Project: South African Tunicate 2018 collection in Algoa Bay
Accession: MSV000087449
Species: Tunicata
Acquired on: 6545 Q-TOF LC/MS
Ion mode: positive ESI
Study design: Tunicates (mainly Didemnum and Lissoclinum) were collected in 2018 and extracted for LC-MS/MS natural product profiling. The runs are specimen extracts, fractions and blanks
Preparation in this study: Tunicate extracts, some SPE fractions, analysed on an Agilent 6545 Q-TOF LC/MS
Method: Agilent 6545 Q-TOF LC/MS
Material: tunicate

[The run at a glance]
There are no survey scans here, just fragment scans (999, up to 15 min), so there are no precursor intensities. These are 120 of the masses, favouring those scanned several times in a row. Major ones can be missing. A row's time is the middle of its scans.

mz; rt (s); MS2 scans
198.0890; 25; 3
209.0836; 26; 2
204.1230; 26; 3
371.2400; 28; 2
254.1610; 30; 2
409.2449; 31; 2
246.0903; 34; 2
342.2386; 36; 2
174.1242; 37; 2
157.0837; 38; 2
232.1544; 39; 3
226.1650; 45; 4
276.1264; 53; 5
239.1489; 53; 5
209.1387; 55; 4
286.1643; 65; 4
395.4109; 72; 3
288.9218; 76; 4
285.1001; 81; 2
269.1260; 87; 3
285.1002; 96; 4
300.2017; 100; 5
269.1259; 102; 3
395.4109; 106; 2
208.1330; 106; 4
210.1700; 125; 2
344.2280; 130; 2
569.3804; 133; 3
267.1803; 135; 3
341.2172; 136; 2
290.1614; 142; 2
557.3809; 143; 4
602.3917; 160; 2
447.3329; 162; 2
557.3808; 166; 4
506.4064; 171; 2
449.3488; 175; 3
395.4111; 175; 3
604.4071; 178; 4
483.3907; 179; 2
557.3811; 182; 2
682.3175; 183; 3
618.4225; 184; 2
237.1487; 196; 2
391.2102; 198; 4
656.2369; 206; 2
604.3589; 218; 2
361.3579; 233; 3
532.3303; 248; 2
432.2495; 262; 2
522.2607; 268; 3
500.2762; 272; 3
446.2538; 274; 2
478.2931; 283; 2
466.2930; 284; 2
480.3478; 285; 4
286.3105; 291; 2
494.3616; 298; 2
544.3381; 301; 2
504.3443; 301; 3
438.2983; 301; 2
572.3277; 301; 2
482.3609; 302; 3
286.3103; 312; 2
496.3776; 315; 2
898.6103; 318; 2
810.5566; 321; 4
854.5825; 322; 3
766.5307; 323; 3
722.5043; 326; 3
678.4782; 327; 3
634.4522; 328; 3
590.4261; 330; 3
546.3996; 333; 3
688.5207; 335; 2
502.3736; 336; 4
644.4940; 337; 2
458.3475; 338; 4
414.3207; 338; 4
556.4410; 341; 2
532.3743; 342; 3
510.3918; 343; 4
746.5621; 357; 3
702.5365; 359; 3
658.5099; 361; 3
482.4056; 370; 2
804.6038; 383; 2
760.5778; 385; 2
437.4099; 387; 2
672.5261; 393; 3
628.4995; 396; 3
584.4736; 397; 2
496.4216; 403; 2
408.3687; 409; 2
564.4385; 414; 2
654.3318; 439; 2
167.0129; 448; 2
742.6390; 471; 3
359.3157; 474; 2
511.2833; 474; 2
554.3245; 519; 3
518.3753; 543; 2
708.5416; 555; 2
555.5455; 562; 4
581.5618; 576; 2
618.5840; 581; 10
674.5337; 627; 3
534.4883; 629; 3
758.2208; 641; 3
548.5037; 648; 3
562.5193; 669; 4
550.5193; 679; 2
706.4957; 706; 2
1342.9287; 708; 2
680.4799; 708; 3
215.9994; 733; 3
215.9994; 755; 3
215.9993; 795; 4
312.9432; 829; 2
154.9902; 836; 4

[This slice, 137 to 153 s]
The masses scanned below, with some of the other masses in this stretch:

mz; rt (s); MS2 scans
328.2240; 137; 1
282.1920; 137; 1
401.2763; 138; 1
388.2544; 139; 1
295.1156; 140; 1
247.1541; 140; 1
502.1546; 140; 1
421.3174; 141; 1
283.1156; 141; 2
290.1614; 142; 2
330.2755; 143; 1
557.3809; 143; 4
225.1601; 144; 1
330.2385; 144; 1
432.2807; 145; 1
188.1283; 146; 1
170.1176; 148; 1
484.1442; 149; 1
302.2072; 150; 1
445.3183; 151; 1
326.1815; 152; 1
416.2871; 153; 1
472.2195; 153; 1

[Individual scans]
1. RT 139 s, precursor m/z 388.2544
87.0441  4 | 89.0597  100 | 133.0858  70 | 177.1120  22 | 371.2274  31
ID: [M+NH4]+ of C16H34O9: Octaethylene glycol, OCCOCCOCCOCCOCCOCCOCCOCCO. (p = 0.92). Class: Organooxygen compounds.
Assigned peaks: 87.0441 C4H7O2+; 89.0597 C4H9O2+ (*CCOCCO); 133.0858 C6H13O3+ (*CCOCCOCCO); 177.1120 C8H17O4+ (*CCOCCOCCOCCO); 371.2274 C16H35O9+ loss of NH3
Chance of each structure for C16H34O9 [M+NH4]+: Octaethylene glycol, OCCOCCOCCOCCOCCOCCOCCOCCO 92%; not listed 8%

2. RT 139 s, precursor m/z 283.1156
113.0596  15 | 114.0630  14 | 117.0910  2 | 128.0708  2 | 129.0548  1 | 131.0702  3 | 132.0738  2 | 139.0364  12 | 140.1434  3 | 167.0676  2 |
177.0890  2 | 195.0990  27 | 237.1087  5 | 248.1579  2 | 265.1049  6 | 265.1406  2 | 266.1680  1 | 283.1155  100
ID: Best ion formula, uncertain: C12H20NaO6+. (p = 0.80).
Assigned peaks: 113.0596 C6H9O2+; 117.0910 C6H13O2+; 129.0548 C6H9O3+; 131.0702 C6H11O3+; 139.0364 C5H8NaO3+; 167.0676 C7H12NaO3+; 177.0890 C9H14NaO2+; 195.0990 C9H16NaO3+ loss of C3H4O3; 237.1087 C11H18NaO4+ loss of CH2O2; 265.1049 C12H18NaO5+ loss of H2O; 283.1155 C12H20NaO6+ (precursor)

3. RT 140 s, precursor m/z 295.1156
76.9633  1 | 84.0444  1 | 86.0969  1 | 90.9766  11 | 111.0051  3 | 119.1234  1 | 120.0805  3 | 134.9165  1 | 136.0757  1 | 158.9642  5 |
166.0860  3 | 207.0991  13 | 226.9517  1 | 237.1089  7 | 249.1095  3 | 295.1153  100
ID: Precursor loses CH2O2 to 249.1095. Low-mass fragments fit 136.0757 C8H10NO+, 120.0805 C8H10N+, 86.0969 C5H12N+, 84.0444 C4H6NO+. Often a marker: 120.0805 (phenylalanine immonium); isomers are possible. Formula: undetermined. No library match.

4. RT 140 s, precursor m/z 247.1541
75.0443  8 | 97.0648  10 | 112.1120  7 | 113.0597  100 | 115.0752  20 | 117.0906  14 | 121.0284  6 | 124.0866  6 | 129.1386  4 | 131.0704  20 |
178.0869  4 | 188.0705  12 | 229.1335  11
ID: Best ion formula, uncertain: C12H23O5+. (p = 0.85).
Assigned peaks: 75.0443 C3H7O2+; 97.0648 C6H9O+; 113.0597 C6H9O2+; 115.0752 C6H11O2+; 117.0906 C6H13O2+; 121.0284 C7H5O2+; 131.0704 C6H11O3+

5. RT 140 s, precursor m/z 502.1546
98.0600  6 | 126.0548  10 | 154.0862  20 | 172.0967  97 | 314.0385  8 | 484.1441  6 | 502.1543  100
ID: Low-mass fragments fit 172.0967 C8H14NO3+, 154.0862 C8H12NO2+, 126.0548 C6H8NO2+, 98.0600 C5H8NO+. Formula: undetermined. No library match.

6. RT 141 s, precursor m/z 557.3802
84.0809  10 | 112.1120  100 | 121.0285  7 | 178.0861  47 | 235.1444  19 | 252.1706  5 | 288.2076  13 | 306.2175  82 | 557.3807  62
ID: Ion C30H49N6O4+, likely [M+H]+ of C30H48N6O4; structure open. (p = 0.99).
Assigned peaks: 84.0809 C5H10N+; 112.1120 C7H14N+; 121.0285 C7H5O2+; 178.0861 C10H12NO2+; 235.1444 C13H19N2O2+; 252.1706 C13H22N3O2+; 288.2076 C17H26N3O+; 306.2175 C17H28N3O2+; 557.3807 C30H49N6O4+ (precursor)
Chance of each structure for C30H48N6O4 [M+H]+: O=C(NCCCNCCCNCCCCNCCCNCCCNC(=O)c1ccccc1O)c1ccccc1O (in silico) 15%; O=C(NCCCNCCCNCCCCNCCCNCCCNC(=O)c1ccc(O)cc1)c1ccc(O)cc1 (in silico) 5%; not listed 80%

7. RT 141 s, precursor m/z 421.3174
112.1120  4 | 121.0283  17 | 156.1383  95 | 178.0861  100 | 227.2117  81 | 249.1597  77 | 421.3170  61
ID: Ion C23H41N4O3+, likely [M+H]+ of C23H40N4O3; structure open. (p = 0.99). Class: Benzene and substituted derivatives.
Assigned peaks: 112.1120 C7H14N+; 121.0283 C7H5O2+; 156.1383 C9H18NO+; 178.0861 C10H12NO2+; 227.2117 C13H27N2O+; 249.1597 C14H21N2O2+; 421.3170 C23H41N4O3+ (precursor)

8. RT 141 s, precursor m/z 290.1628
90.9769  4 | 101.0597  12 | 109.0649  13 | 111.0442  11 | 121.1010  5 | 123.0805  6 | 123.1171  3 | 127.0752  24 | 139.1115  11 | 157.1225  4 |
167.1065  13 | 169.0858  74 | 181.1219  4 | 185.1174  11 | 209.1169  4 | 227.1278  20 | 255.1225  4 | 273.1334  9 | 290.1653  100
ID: Low-mass fragments fit 157.1225 C9H17O2+, 139.1115 C9H15O+, 127.0752 C7H11O2+, 123.0805 C8H11O+, 121.1010 C9H13+, 111.0442 C6H7O2+, 109.0649 C7H9O+, 101.0597 C5H9O2+. Formula: undetermined. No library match.

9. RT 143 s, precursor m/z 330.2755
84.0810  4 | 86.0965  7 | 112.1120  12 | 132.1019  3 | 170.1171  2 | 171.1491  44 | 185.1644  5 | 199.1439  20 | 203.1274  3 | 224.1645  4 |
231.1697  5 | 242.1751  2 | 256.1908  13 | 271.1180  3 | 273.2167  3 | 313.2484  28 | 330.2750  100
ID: Ion C17H36N3O3+, likely [M+H]+ of C17H35N3O3; structure open. (p = 0.92).
Assigned peaks: 84.0810 C5H10N+; 86.0965 C5H12N+; 112.1120 C7H14N+; 132.1019 C6H14NO2+; 170.1171 C9H16NO2+; 171.1491 C9H19N2O+; 185.1644 C10H21N2O+; 199.1439 C10H19N2O2+; 231.1697 C11H23N2O3+ loss of C6H13N; 242.1751 C13H24NO3+ loss of C4H12N2; 256.1908 C14H26NO3+ loss of C3H10N2; 273.2167 C14H29N2O3+ loss of C3H7N; 313.2484 C17H33N2O3+ loss of NH3; 330.2750 C17H36N3O3+ (precursor)
Chance of each structure for C17H35N3O3 [M+H]+: NCCCNCCCCNC(=O)CCCCCCCCC(=O)O (in silico) 12%; NCCCCNCCCNC(=O)CCCCCCCCC(=O)O (in silico) 3%; COC(=O)CCCCCCCC(=O)NCCCCNCCCN (in silico) 3%; not listed 82%

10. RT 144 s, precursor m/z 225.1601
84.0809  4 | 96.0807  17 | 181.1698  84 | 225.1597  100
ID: Best ion formula, uncertain: C12H21N2O2+. (p = 0.76).
Assigned peaks: 84.0809 C5H10N+; 96.0807 C6H10N+; 181.1698 C11H21N2+ loss of CO2; 225.1597 C12H21N2O2+ (precursor)

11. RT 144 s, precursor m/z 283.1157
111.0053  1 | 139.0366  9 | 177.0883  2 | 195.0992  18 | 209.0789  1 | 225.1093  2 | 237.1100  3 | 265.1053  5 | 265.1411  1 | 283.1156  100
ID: Ion C12H20NaO6+, likely [M+Na]+ of C12H20O6; structure open. (p = 0.91).
Assigned peaks: 111.0053 C3H4NaO3+; 139.0366 C5H8NaO3+; 177.0883 C9H14NaO2+; 195.0992 C9H16NaO3+ loss of C3H4O3; 209.0789 C9H14NaO4+ loss of C3H6O2; 225.1093 C10H18NaO4+ loss of C2H2O2; 237.1100 C11H18NaO4+ loss of CH2O2; 265.1053 C12H18NaO5+ loss of H2O; 283.1156 C12H20NaO6+ (precursor)

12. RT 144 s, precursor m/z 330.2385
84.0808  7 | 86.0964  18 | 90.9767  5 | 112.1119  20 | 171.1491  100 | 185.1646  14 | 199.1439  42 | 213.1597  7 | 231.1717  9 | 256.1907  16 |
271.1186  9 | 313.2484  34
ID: Ion C16H32N3O4+, likely [M+H]+ of C16H31N3O4; structure open. (p = 0.94).
Assigned peaks: 84.0808 C5H10N+; 86.0964 C5H12N+; 112.1119 C7H14N+; 171.1491 C9H19N2O+; 185.1646 C10H21N2O+; 199.1439 C10H19N2O2+; 213.1597 C11H21N2O2+; 256.1907 C14H26NO3+ loss of C2H6N2O
Chance of each structure for C16H31N3O4 [M+H]+: Val-Val-Ile, CCC(C)C(NC(=O)C(NC(=O)C(N)C(C)C)C(C)C)C(=O)O 25%; Val-Val-Leu, CC(C)CC(NC(=O)C(NC(=O)C(N)C(C)C)C(C)C)C(=O)O 16%; not listed 59%

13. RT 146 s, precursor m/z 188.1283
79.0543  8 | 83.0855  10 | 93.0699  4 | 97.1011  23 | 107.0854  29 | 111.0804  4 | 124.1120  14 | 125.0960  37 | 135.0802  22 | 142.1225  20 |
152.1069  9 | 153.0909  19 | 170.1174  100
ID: Tentatively 9-amino-9-oxononanoic acid, NC(=O)CCCCCCCC(=O)O (C9H17NO3, [M+H]+). (p = 0.53).
Assigned peaks: 79.0543 C6H7+; 83.0855 C6H11+; 93.0699 C7H9+; 97.1011 C7H13+ loss of C2H5NO3; 107.0854 C8H11+; 111.0804 C7H11O+ loss of C2H7NO2; 124.1120 C8H14N+ loss of CH2O2 + H2O; 125.0960 C8H13O+ loss of CH5NO2; 135.0802 C9H11O+ loss of 2 H2O + NH3; 142.1225 C8H16NO+ loss of CH2O2; 152.1069 C9H14NO+ loss of 2 H2O; 153.0909 C9H13O2+ loss of H2O + NH3; 170.1174 C9H16NO2+ loss of H2O
Chance of each structure for C9H17NO3 [M+H]+: 9-amino-9-oxononanoic acid, NC(=O)CCCCCCCC(=O)O 53%; 8-amino-7-oxononanoic acid, CC(N)C(=O)CCCCCC(=O)O 7%; 8-amino-2-methyl-8-oxooctanoic acid, CC(CCCCCC(N)=O)C(=O)O 5%; not listed 35%

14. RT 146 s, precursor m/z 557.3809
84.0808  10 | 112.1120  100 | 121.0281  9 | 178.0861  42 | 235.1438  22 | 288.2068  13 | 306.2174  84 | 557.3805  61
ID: Ion C30H49N6O4+, likely [M+H]+ of C30H48N6O4; structure open. (p = 0.99). Class: Benzene and substituted derivatives.
Assigned peaks: 84.0808 C5H10N+; 112.1120 C7H14N+; 121.0281 C7H5O2+; 178.0861 C10H12NO2+; 235.1438 C13H19N2O2+; 288.2068 C17H26N3O+; 306.2174 C17H28N3O2+; 557.3805 C30H49N6O4+ (precursor)
Chance of each structure for C30H48N6O4 [M+H]+: O=C(NCCCNCCCNCCCCNCCCNCCCNC(=O)c1ccccc1O)c1ccccc1O (in silico) 15%; O=C(NCCCNCCCNCCCCNCCCNCCCNC(=O)c1ccc(O)cc1)c1ccc(O)cc1 (in silico) 5%; not listed 80%

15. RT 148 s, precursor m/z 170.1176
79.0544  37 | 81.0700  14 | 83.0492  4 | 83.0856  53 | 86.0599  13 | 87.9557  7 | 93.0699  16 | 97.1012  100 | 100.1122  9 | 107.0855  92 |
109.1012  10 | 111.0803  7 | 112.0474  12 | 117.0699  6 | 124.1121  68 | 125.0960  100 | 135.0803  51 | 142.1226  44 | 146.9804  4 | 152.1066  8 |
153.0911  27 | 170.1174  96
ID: Elutes with scan 13, and together they fit one molecule, C9H17NO3, as [M+H]+ there and [M+H-H2O]+ here. That would make the ion C9H16NO2+.
Assigned peaks: 79.0544 C6H7+ loss of C3H9NO2; 81.0700 C6H9+ loss of C3H7NO2; 83.0492 C5H7O+ loss of C4H9NO; 83.0856 C6H11+ loss of C3H5NO2; 86.0599 C4H8NO+ loss of C5H8O; 93.0699 C7H9+ loss of C2H7NO2; 97.1012 C7H13+ loss of C2H3NO2; 100.1122 C6H14N+ loss of C3H2O2; 107.0855 C8H11+ loss of CH5NO2; 109.1012 C8H13+ loss of CH3NO2; 111.0803 C7H11O+ loss of C2H5NO; 117.0699 C9H9+ loss of 2 H2O + NH3; 124.1121 C8H14N+ loss of CH2O2; 125.0960 C8H13O+ loss of CH3NO; 135.0803 C9H11O+ loss of H2O + NH3; 142.1226 C8H16NO+ loss of CO; 152.1066 C9H14NO+ loss of H2O; 153.0911 C9H13O2+ loss of NH3; 170.1174 C9H16NO2+ (precursor)

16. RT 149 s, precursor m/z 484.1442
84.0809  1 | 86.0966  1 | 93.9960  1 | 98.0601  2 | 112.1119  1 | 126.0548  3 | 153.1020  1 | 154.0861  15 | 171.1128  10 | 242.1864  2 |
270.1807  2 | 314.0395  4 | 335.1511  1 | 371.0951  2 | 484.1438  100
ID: Low-mass fragments fit 171.1128 C8H15N2O2+, 154.0861 C8H12NO2+, 153.1020 C8H13N2O+, 126.0548 C6H8NO2+, 112.1119 C7H14N+, 98.0601 C5H8NO+, 86.0966 C5H12N+, 84.0809 C5H10N+. Formula: undetermined. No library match.

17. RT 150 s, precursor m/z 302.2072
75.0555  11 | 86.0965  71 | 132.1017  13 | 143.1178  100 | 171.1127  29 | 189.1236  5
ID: Ion C14H28N3O4+, likely [M+H]+ of C14H27N3O4; structure open. (p = 0.99).
Assigned peaks: 75.0555 C2H7N2O+; 86.0965 C5H12N+; 132.1017 C6H14NO2+; 143.1178 C7H15N2O+; 171.1127 C8H15N2O2+; 189.1236 C8H17N2O3+
Chance of each structure for C14H27N3O4 [M+H]+: Gly-Ile-Ile, CCC(C)C(NC(=O)C(NC(=O)CN)C(C)CC)C(=O)O 17%; Gly-Leu-Ile, CCC(C)C(NC(=O)C(CC(C)C)NC(=O)CN)C(=O)O 5%; Gly-Ile-Leu, CCC(C)C(NC(=O)CN)C(=O)NC(CC(C)C)C(=O)O 4%; not listed 74%

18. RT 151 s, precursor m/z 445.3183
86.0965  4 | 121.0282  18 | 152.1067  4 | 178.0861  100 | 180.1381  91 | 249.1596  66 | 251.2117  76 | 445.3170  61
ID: Ion C25H41N4O3+, likely [M+H]+ of C25H40N4O3; structure open. (p = 0.82).
Assigned peaks: 86.0965 C5H12N+; 121.0282 C7H5O2+; 152.1067 C9H14NO+; 178.0861 C10H12NO2+; 180.1381 C11H18NO+; 249.1596 C14H21N2O2+; 251.2117 C15H27N2O+; 445.3170 C25H41N4O3+ (precursor)

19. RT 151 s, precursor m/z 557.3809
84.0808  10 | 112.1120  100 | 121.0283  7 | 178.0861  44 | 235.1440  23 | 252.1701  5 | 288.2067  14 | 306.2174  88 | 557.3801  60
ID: Ion C30H49N6O4+, likely [M+H]+ of C30H48N6O4; structure open. (p = 0.99).
Assigned peaks: 84.0808 C5H10N+; 112.1120 C7H14N+; 121.0283 C7H5O2+; 178.0861 C10H12NO2+; 235.1440 C13H19N2O2+; 252.1701 C13H22N3O2+; 288.2067 C17H26N3O+; 306.2174 C17H28N3O2+; 557.3801 C30H49N6O4+ (precursor)
Chance of each structure for C30H48N6O4 [M+H]+: O=C(NCCCNCCCNCCCCNCCCNCCCNC(=O)c1ccccc1O)c1ccccc1O (in silico) 15%; O=C(NCCCNCCCNCCCCNCCCNCCCNC(=O)c1ccc(O)cc1)c1ccc(O)cc1 (in silico) 5%; not listed 80%

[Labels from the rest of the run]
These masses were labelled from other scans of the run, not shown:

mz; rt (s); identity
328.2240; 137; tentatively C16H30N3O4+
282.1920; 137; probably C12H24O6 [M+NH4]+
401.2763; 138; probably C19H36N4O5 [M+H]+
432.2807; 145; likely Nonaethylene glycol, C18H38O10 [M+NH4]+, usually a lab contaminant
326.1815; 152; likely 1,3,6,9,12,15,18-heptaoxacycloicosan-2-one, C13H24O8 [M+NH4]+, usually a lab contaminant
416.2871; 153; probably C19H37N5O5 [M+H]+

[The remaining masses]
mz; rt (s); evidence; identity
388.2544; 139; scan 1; Octaethylene glycol, C16H34O9 [M+NH4]+, usually a lab contaminant
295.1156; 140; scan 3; unlabelled
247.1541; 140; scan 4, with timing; probably [M+H-H2O]+ of the molecule that gives 282.1920 (C12H24O6)
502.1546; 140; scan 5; unlabelled
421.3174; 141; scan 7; probably C23H40N4O3 [M+H]+
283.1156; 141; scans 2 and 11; probably C12H20O6 [M+Na]+
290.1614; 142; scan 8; unlabelled
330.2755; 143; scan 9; probably C17H35N3O3 [M+H]+
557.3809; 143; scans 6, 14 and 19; probably C30H48N6O4 [M+H]+
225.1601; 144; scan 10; tentatively C12H21N2O2+
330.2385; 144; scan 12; probably C16H31N3O4 [M+H]+
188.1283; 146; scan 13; tentatively 9-amino-9-oxononanoic acid, C9H17NO3 [M+H]+
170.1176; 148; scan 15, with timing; probably [M+H-H2O]+ of the molecule that gives 188.1283 (tentatively 9-amino-9-oxononanoic acid)
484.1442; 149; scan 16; unlabelled
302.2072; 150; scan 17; probably C14H27N3O4 [M+H]+
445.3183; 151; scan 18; probably C25H40N4O3 [M+H]+
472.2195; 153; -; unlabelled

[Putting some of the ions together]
- At 137 s, 2 masses probably come from one molecule, C12H24O6: 282.1920 [M+NH4]+ and 247.1541 [M+H-H2O]+.
- At 146 s, 2 masses probably come from one molecule, tentatively 9-amino-9-oxononanoic acid (C9H17NO3): 188.1283 [M+H]+ and 170.1176 [M+H-H2O]+.